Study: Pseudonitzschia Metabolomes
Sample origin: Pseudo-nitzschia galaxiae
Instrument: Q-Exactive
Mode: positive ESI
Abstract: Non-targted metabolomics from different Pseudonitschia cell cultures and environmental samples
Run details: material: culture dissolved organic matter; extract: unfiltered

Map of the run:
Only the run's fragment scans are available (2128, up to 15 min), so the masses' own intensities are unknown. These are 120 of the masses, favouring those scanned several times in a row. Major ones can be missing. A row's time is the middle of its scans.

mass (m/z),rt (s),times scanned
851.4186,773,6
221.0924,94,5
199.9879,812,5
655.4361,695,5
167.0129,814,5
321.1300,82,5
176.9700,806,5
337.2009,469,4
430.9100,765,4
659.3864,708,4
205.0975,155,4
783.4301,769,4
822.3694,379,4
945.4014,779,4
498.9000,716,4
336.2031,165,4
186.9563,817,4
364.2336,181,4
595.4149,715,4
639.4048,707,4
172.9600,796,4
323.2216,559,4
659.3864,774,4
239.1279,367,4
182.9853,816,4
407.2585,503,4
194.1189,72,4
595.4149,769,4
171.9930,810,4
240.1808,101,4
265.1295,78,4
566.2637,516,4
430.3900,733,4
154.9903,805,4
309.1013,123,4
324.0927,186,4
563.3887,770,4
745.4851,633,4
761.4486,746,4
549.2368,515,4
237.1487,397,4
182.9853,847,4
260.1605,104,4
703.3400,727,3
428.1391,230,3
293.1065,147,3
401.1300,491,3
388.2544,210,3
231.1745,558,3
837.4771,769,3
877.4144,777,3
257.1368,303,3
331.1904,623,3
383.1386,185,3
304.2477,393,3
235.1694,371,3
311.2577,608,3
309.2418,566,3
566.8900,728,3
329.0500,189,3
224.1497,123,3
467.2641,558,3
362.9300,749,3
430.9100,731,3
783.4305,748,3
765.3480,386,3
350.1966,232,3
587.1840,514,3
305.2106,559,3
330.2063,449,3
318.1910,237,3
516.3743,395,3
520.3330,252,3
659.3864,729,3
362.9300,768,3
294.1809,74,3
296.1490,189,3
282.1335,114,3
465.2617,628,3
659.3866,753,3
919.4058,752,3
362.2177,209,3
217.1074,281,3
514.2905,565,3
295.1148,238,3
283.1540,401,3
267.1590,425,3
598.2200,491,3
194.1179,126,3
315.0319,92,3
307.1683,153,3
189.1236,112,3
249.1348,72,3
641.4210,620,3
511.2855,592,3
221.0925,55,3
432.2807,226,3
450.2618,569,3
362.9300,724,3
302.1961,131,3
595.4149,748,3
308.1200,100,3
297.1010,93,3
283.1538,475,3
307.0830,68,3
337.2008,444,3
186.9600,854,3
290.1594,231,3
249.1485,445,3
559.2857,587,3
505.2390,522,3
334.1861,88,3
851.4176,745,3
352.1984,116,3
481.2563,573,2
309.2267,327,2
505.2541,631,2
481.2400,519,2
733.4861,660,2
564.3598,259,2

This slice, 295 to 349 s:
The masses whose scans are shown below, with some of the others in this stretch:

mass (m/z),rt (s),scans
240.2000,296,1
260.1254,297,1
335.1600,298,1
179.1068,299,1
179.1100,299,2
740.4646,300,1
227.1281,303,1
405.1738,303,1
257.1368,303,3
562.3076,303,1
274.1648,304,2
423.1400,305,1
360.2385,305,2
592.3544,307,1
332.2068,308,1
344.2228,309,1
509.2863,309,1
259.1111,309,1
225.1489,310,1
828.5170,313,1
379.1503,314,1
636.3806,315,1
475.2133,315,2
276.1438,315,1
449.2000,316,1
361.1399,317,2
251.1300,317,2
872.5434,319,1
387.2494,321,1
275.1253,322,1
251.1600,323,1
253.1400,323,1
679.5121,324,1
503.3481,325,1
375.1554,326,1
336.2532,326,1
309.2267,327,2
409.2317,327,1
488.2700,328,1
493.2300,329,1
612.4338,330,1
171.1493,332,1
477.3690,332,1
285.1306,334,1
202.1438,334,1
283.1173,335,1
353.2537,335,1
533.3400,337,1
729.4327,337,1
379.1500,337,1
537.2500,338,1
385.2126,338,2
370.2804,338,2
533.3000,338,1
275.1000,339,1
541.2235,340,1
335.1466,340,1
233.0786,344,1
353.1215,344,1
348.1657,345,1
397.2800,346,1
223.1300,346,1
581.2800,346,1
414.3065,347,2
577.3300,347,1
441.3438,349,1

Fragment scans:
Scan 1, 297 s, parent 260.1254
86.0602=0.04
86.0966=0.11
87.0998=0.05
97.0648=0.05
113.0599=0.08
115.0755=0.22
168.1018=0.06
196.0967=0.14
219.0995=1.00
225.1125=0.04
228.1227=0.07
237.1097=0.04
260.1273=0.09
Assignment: Fragments with one fitting formula: 115.0755 C6H11O2+, 113.0599 C6H9O2+, 97.0648 C6H9O+, 86.0966 C5H12N+.

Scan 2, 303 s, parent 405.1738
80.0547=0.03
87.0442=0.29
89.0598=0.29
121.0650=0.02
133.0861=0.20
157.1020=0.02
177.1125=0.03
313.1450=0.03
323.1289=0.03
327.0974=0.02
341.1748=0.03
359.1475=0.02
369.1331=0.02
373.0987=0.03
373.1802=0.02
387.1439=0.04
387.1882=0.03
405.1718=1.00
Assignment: Tentative composition C16H30NaO10+. This ion alone may not settle the call. Confidence 0.66.

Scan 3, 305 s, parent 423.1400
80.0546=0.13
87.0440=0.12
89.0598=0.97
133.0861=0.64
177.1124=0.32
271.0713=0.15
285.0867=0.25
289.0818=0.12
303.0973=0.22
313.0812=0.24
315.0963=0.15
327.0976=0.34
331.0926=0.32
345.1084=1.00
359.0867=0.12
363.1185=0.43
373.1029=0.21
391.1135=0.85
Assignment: C19H23N2O9+; most likely C19H22N2O9 as [M+H]+. No structure assigned. Confidence 0.74.

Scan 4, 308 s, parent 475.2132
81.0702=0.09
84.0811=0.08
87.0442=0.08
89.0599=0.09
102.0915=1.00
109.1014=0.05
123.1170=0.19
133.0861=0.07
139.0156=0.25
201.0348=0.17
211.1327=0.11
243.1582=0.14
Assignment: Fragments with one fitting formula: 123.1170 C9H15+, 102.0915 C5H12NO+, 89.0599 C4H9O2+, 84.0811 C5H10N+, 81.0702 C6H9+.

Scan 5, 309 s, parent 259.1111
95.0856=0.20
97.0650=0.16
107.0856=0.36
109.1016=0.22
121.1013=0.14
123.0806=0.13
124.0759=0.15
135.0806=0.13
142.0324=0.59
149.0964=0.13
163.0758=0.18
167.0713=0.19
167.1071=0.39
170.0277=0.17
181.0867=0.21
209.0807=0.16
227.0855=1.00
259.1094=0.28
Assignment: C11H19N2O3S+; most likely C11H18N2O3S as [M+H]+. No structure assigned. Confidence 0.93.
Candidates for C11H18N2O3S [M+H]+, with the chance of each: COC(=O)CCCCC1SCC2NC(=O)NC21 (0.17) | something else (0.83)

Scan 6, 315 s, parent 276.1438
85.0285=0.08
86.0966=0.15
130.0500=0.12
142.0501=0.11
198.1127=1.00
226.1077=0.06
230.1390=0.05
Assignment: Composition C12H22NO6+; not identified further. May be an in-source fragment. Confidence 0.99.

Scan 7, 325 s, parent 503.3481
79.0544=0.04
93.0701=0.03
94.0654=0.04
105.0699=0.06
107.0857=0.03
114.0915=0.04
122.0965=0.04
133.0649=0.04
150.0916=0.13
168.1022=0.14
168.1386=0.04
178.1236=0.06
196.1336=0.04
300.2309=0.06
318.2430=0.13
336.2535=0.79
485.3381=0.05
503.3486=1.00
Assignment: Fragment formulas: 336.2535 C20H34NO3+, 318.2430 C20H32NO2+, 178.1236 C11H16NO+, 168.1022 C9H14NO2+, 150.0916 C9H12NO+, 105.0699 C8H9+. Composition C29H47N2O5+; not identified further. Confidence 0.97.

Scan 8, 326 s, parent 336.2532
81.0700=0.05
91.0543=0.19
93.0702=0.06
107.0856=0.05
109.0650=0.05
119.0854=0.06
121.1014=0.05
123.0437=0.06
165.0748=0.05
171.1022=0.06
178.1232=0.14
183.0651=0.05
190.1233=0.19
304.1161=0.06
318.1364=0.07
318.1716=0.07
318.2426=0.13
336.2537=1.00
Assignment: Peaks explained: 190.1233 C12H16NO+, 91.0543 C7H7+. Composition C20H34NO3+; not identified further. Confidence 0.94.

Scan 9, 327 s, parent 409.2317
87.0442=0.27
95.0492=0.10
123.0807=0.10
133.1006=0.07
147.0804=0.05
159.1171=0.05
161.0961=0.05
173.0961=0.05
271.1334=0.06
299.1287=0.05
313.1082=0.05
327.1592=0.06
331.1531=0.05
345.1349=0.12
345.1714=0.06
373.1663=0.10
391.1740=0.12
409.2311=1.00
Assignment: C19H34N2NaO6+; most likely C19H34N2O6 as [M+Na]+. No structure assigned. This ion alone may not settle the call. Confidence 0.91.

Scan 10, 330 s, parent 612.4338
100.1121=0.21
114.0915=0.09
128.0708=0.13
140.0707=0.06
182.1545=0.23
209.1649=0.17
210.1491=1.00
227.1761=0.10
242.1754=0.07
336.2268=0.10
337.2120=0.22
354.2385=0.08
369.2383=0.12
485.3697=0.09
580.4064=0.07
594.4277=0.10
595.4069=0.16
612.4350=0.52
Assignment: Fragment formulas: 337.2120 C18H29N2O4+, 210.1491 C12H20NO2+, 182.1545 C11H20NO+, 100.1121 C6H14N+. C31H58N5O7+; most likely C31H57N5O7 as [M+H]+. No structure assigned. Confidence 0.98.

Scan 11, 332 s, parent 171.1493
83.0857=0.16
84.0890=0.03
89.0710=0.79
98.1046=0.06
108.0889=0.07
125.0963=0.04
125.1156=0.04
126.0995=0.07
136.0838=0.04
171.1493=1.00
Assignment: Assigned product ions: 125.0963 C8H13O+, 89.0710 C3H9N2O+, 83.0857 C6H11+. C9H19N2O+; most likely C9H18N2O as [M+H]+. No structure assigned. Confidence 0.89.
Candidates for C9H18N2O [M+H]+, with the chance of each: 2-amino-N-cyclohexylpropanamide, CC(N)C(=O)NC1CCCCC1 (0.07) | 2-(methylamino)-N-(1-methylcyclopentyl)acetamide, CNCC(=O)NC1(C)CCCC1 (0.04) | 1-Cyclohexyl-3-ethylurea, CCNC(=O)NC1CCCCC1 (0.04) | something else (0.85)

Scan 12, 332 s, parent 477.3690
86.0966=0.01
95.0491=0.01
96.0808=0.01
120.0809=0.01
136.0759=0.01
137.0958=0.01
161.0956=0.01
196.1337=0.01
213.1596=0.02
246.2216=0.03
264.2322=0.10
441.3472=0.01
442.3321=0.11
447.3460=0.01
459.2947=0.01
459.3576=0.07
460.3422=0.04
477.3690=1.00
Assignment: Fragments: 460.3422 C28H46NO4+, 459.3576 C28H47N2O3+, 442.3321 C28H44NO3+, 264.2322 C17H30NO+. Composition C28H49N2O4+; not identified further. Confidence 0.99.

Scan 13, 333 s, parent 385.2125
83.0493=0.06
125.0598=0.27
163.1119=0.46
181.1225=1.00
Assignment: Tentative composition C22H29N2O4+. This spectrum alone may not be enough to confirm it. Confidence 0.60.

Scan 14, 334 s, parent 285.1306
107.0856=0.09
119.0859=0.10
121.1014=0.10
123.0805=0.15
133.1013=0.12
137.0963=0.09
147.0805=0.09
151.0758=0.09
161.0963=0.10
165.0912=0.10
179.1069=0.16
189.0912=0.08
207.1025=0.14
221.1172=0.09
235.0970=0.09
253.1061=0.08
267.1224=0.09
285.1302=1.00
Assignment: Fragments with one fitting formula: 133.1013 C10H13+, 123.0805 C8H11O+, 121.1014 C9H13+, 119.0859 C9H11+, 107.0856 C8H11+.

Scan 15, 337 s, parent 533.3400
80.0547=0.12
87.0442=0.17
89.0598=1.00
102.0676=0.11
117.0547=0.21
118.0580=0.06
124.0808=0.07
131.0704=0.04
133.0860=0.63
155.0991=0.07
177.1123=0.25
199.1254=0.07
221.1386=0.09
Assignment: Fragments with one fitting formula: 133.0860 C6H13O3+, 117.0547 C5H9O3+, 89.0598 C4H9O2+, 87.0442 C4H7O2+. Possible markers: 133.0860 (polyethylene glycol unit), 89.0598 (polyethylene glycol unit).

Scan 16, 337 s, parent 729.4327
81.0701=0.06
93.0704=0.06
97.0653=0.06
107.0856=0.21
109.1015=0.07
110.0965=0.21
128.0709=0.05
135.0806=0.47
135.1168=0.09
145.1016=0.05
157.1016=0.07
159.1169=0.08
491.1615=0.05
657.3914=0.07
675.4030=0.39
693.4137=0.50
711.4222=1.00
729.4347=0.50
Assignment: Assigned ions: 711.4222 C40H59N2O9+, 693.4137 C40H57N2O8+, 675.4030 C40H55N2O7+, 135.0806 C9H11O+, 110.0965 C7H12N+, 107.0856 C8H11+. C40H61N2O10+; most likely C40H60N2O10 as [M+H]+. No structure assigned. Confidence 0.74.

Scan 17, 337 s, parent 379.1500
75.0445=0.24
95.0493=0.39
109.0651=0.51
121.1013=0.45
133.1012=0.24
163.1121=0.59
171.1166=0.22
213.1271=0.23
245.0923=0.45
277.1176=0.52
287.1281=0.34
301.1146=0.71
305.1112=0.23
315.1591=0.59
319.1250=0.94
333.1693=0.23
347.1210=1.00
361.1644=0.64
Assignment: C18H23N2O7+; most likely C18H22N2O7 as [M+H]+. No structure assigned. A better scan would help confirm this. Confidence 0.81.

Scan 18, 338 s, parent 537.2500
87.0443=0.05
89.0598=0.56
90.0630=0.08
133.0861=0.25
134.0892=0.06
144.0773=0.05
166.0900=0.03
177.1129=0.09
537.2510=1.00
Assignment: Tentative composition C22H42NaO13+. This ion alone may not settle the call. Confidence 0.65.

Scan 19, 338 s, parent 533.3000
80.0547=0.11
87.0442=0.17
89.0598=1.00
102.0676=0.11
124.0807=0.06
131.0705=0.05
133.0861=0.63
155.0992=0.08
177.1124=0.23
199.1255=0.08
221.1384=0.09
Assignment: Tentatively COC(=O)COCCOCCOCCOCCOCCOCCOCCOCCOCC(=O)OC or a related isomer (C22H42O13, [M+NH4]+). Confidence 0.51. Class: Carboxylic acids and derivatives. What was isolated is the M+1 isotope of that ion.

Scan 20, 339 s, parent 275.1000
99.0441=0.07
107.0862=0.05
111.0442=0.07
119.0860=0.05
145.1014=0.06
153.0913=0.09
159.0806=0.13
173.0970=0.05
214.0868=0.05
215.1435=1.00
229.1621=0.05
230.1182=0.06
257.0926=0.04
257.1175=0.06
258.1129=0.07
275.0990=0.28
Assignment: Composition C12H16N2NaO4+; not identified further. This ion alone may not settle the call.

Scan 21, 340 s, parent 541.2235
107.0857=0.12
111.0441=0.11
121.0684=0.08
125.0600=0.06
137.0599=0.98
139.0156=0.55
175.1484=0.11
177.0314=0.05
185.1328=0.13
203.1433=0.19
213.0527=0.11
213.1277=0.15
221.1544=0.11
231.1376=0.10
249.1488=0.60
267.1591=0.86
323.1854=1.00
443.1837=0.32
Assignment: Fragments with one fitting formula: 137.0599 C8H9O2+, 125.0600 C7H9O2+, 111.0441 C6H7O2+, 107.0857 C8H11+.

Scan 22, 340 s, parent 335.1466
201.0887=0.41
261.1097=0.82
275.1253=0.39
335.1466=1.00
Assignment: C16H24NaO6+; most likely C16H24O6 as [M+Na]+. No structure assigned. Confidence 0.89.

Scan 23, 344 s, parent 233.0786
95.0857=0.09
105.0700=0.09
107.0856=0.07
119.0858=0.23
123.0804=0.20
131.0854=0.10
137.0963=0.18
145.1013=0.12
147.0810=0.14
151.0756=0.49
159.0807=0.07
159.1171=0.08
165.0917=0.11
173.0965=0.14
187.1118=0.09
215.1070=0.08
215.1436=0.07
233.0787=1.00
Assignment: C11H14NaO4+; most likely C11H14O4 as [M+Na]+. No structure assigned. Confidence 0.93.

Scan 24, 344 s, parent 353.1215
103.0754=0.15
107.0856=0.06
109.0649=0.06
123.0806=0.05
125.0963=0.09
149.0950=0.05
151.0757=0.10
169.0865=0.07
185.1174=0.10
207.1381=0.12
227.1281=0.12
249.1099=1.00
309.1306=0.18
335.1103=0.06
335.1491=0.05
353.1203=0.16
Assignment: Fragments: 309.1306 C14H22NaO6+, 249.1099 C12H18NaO4+, 227.1281 C12H19O4+, 207.1381 C13H19O2+, 151.0757 C9H11O2+, 103.0754 C5H11O2+. Tentative composition C15H22NaO8+. Confidence 0.59.

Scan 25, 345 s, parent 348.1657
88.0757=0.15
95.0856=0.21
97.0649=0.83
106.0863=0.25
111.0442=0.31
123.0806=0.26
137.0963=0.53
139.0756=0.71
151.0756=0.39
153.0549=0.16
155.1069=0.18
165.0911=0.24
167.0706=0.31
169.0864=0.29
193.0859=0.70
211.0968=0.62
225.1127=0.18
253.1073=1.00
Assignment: Peaks explained: 253.1073 C13H17O5+, 139.0756 C8H11O2+, 97.0649 C6H9O+. Composition C15H26NO8+; not identified further. Confidence 0.98.

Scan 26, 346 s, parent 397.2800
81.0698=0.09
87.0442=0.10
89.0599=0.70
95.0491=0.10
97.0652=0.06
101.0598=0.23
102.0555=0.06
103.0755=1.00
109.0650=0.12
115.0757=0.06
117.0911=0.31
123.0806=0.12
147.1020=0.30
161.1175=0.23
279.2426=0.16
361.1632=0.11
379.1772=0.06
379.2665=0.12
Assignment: C19H41O8+; most likely C19H40O8 as [M+H]+. No structure assigned. Confidence 0.81.

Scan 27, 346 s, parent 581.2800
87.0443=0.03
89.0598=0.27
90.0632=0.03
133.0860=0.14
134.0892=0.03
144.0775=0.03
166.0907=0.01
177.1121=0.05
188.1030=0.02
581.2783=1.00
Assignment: Tentative composition C26H45O14+. Confidence 0.64.
Candidates for C26H44O14 [M+H]+, with the chance of each: COC(=O)c1cc(OCCOCCOCCO)c(OCCOCCOCCO)c(OCCOCCOCCO)c1 (0.20) | something else (0.80)

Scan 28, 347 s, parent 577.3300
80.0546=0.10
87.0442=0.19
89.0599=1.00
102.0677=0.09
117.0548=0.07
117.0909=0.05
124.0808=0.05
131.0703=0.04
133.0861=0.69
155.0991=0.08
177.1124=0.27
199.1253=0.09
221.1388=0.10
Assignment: Formula candidates: C32H50O7P+ 0.27. Fragments with one fitting formula: 133.0861 C6H13O3+, 117.0548 C5H9O3+, 89.0599 C4H9O2+, 87.0442 C4H7O2+. Possible markers: 133.0861 (polyethylene glycol unit), 89.0599 (polyethylene glycol unit).

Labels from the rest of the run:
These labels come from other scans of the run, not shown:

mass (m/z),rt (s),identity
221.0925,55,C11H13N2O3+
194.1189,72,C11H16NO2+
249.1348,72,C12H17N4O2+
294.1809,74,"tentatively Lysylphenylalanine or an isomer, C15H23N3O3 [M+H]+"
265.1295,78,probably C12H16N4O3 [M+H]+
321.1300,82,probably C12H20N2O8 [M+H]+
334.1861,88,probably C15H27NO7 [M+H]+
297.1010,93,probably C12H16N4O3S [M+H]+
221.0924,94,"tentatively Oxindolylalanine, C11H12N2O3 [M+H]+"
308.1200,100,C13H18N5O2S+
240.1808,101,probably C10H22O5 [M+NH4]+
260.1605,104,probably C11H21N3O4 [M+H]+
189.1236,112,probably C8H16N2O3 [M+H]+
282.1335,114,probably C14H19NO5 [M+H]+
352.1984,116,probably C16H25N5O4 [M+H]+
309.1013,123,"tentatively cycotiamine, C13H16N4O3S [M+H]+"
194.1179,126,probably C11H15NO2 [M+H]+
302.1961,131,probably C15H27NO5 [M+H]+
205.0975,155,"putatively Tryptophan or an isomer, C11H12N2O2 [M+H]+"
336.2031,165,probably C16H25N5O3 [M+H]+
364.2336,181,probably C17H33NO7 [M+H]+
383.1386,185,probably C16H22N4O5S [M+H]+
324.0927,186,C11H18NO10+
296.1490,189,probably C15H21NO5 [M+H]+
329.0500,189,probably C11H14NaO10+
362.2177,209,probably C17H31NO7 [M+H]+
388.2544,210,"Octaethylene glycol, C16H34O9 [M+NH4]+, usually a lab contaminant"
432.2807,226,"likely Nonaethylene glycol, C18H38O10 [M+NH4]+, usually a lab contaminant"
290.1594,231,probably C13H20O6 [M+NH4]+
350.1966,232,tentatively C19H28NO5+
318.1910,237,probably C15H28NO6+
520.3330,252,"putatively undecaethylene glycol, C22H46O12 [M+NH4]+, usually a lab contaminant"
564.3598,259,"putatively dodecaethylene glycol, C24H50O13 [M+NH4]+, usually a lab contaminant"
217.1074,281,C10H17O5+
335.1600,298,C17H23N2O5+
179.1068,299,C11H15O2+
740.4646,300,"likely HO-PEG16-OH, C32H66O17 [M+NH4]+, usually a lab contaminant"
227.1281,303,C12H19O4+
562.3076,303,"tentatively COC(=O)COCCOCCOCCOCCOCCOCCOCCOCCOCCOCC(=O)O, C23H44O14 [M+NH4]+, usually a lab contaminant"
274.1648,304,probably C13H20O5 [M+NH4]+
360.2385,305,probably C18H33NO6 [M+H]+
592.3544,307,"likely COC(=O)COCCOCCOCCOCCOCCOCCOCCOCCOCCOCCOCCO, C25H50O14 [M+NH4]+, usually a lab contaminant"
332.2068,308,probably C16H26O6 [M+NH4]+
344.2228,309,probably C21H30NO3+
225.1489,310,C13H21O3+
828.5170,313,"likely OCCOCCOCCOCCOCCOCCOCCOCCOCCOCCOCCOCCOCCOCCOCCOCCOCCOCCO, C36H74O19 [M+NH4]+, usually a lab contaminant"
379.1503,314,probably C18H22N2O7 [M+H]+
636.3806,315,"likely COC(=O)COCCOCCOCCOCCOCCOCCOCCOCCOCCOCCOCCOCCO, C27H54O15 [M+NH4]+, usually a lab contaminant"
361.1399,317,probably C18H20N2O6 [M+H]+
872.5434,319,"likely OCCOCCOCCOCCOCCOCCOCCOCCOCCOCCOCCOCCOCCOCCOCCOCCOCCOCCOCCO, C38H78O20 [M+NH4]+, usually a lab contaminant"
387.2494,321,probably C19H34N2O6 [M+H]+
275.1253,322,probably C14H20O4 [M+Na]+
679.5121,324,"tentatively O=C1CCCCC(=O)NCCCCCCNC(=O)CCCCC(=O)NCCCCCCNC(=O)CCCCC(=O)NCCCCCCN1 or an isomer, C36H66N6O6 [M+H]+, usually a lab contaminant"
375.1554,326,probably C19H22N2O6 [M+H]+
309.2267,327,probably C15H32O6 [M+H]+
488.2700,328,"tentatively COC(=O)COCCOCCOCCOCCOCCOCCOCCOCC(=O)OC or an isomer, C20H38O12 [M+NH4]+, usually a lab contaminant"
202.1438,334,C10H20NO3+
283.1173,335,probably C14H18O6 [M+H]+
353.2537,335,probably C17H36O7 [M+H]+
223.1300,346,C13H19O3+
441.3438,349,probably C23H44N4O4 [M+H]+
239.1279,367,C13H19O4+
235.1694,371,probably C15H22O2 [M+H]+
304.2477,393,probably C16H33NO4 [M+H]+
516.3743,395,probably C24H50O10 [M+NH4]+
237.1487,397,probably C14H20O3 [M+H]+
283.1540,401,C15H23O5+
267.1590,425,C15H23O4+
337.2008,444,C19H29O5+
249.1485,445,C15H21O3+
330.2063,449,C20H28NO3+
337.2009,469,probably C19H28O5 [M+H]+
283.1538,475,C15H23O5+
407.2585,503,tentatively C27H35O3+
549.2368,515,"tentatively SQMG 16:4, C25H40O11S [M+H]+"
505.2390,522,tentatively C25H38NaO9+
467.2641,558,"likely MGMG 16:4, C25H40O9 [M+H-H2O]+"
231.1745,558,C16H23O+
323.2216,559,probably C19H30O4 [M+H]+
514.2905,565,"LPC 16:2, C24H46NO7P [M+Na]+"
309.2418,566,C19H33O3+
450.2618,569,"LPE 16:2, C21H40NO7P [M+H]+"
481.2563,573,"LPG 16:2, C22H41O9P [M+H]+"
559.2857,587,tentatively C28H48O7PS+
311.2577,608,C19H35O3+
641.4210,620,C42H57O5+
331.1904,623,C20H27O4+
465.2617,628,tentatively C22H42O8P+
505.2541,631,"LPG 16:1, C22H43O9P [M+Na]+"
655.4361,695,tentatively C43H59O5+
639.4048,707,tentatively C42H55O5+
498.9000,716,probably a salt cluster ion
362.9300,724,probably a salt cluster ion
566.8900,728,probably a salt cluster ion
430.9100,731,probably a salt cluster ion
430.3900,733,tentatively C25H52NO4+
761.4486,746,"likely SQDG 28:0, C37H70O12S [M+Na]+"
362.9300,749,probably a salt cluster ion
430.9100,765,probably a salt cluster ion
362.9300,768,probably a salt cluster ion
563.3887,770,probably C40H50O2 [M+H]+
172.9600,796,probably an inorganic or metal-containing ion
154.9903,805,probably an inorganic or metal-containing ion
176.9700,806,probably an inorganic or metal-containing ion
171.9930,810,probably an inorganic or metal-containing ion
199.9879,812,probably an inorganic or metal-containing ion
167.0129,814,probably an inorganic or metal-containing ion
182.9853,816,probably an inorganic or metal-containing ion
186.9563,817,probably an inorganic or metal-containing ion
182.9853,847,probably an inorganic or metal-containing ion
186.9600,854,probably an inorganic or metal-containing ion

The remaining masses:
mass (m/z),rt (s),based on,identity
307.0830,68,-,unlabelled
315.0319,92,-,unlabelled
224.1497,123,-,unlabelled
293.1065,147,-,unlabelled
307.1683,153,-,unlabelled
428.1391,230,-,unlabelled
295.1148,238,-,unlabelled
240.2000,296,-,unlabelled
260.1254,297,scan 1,unlabelled
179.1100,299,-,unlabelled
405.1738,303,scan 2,tentatively C16H30NaO10+
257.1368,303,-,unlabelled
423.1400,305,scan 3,probably C19H22N2O9 [M+H]+
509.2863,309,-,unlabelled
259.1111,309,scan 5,probably C11H18N2O3S [M+H]+
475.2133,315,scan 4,unlabelled
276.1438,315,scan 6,C12H22NO6+
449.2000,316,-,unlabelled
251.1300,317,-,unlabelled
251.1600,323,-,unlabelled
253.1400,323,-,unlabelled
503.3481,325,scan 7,C29H47N2O5+
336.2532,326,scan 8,C20H34NO3+
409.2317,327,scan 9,probably C19H34N2O6 [M+Na]+
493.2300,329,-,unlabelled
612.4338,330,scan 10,probably C31H57N5O7 [M+H]+
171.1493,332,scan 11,probably C9H18N2O [M+H]+
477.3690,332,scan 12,C28H49N2O4+
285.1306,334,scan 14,unlabelled
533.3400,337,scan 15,unlabelled
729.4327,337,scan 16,probably C40H60N2O10 [M+H]+
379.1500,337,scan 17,probably C18H22N2O7 [M+H]+
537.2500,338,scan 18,tentatively C22H42NaO13+
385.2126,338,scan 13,tentatively C22H29N2O4+
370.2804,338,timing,probably [M+NH4]+ of the molecule that gives 353.2537 (C17H36O7)
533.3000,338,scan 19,perhaps an isotope peak of C22H46NO13+
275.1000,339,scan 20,probably C12H16N2NaO4+
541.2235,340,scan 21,unlabelled
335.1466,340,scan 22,probably C16H24O6 [M+Na]+
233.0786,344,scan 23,probably C11H14O4 [M+Na]+
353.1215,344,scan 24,tentatively C15H22NaO8+
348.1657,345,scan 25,C15H26NO8+
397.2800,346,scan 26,probably C19H40O8 [M+H]+
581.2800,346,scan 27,tentatively C26H45O14+
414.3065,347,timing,probably [M+NH4]+ of the molecule that gives 397.2800 (C19H40O8)
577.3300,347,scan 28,unlabelled
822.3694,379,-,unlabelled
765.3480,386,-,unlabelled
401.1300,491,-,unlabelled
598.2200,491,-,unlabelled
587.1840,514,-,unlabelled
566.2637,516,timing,probably [M+NH4]+ of the molecule that gives 549.2368 (tentatively SQMG 16:4)
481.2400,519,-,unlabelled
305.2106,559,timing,probably [M+H-H2O]+ of the molecule that gives 323.2216 (C19H30O4)
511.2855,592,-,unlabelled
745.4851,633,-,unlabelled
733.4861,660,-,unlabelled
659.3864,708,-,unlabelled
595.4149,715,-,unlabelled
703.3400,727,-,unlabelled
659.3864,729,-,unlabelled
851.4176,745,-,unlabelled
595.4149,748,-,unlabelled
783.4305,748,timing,probably [M+2Na-H]+ of the molecule that gives 761.4486 (likely SQDG 28:0)
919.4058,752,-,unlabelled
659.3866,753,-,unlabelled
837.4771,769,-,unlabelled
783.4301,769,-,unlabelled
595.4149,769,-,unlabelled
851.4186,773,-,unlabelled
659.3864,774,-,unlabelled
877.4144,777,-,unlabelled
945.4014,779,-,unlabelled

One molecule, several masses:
- At 335 s, 2 masses probably come from one molecule, C17H36O7: 353.2537 [M+H]+ and 370.2804 [M+NH4]+.
- At 346 s, 2 masses probably come from one molecule, C19H40O8: 397.2800 [M+H]+ and 414.3065 [M+NH4]+.
- At 515 s, 2 masses probably come from one molecule, tentatively SQMG 16:4 (C25H40O11S): 549.2368 [M+H]+ and 566.2637 [M+NH4]+.
- At 559 s, 2 masses probably come from one molecule, C19H30O4: 323.2216 [M+H]+ and 305.2106 [M+H-H2O]+.
- At 746 s, 2 masses probably come from one molecule, likely SQDG 28:0 (C37H70O12S): 761.4486 [M+Na]+ and 783.4305 [M+2Na-H]+.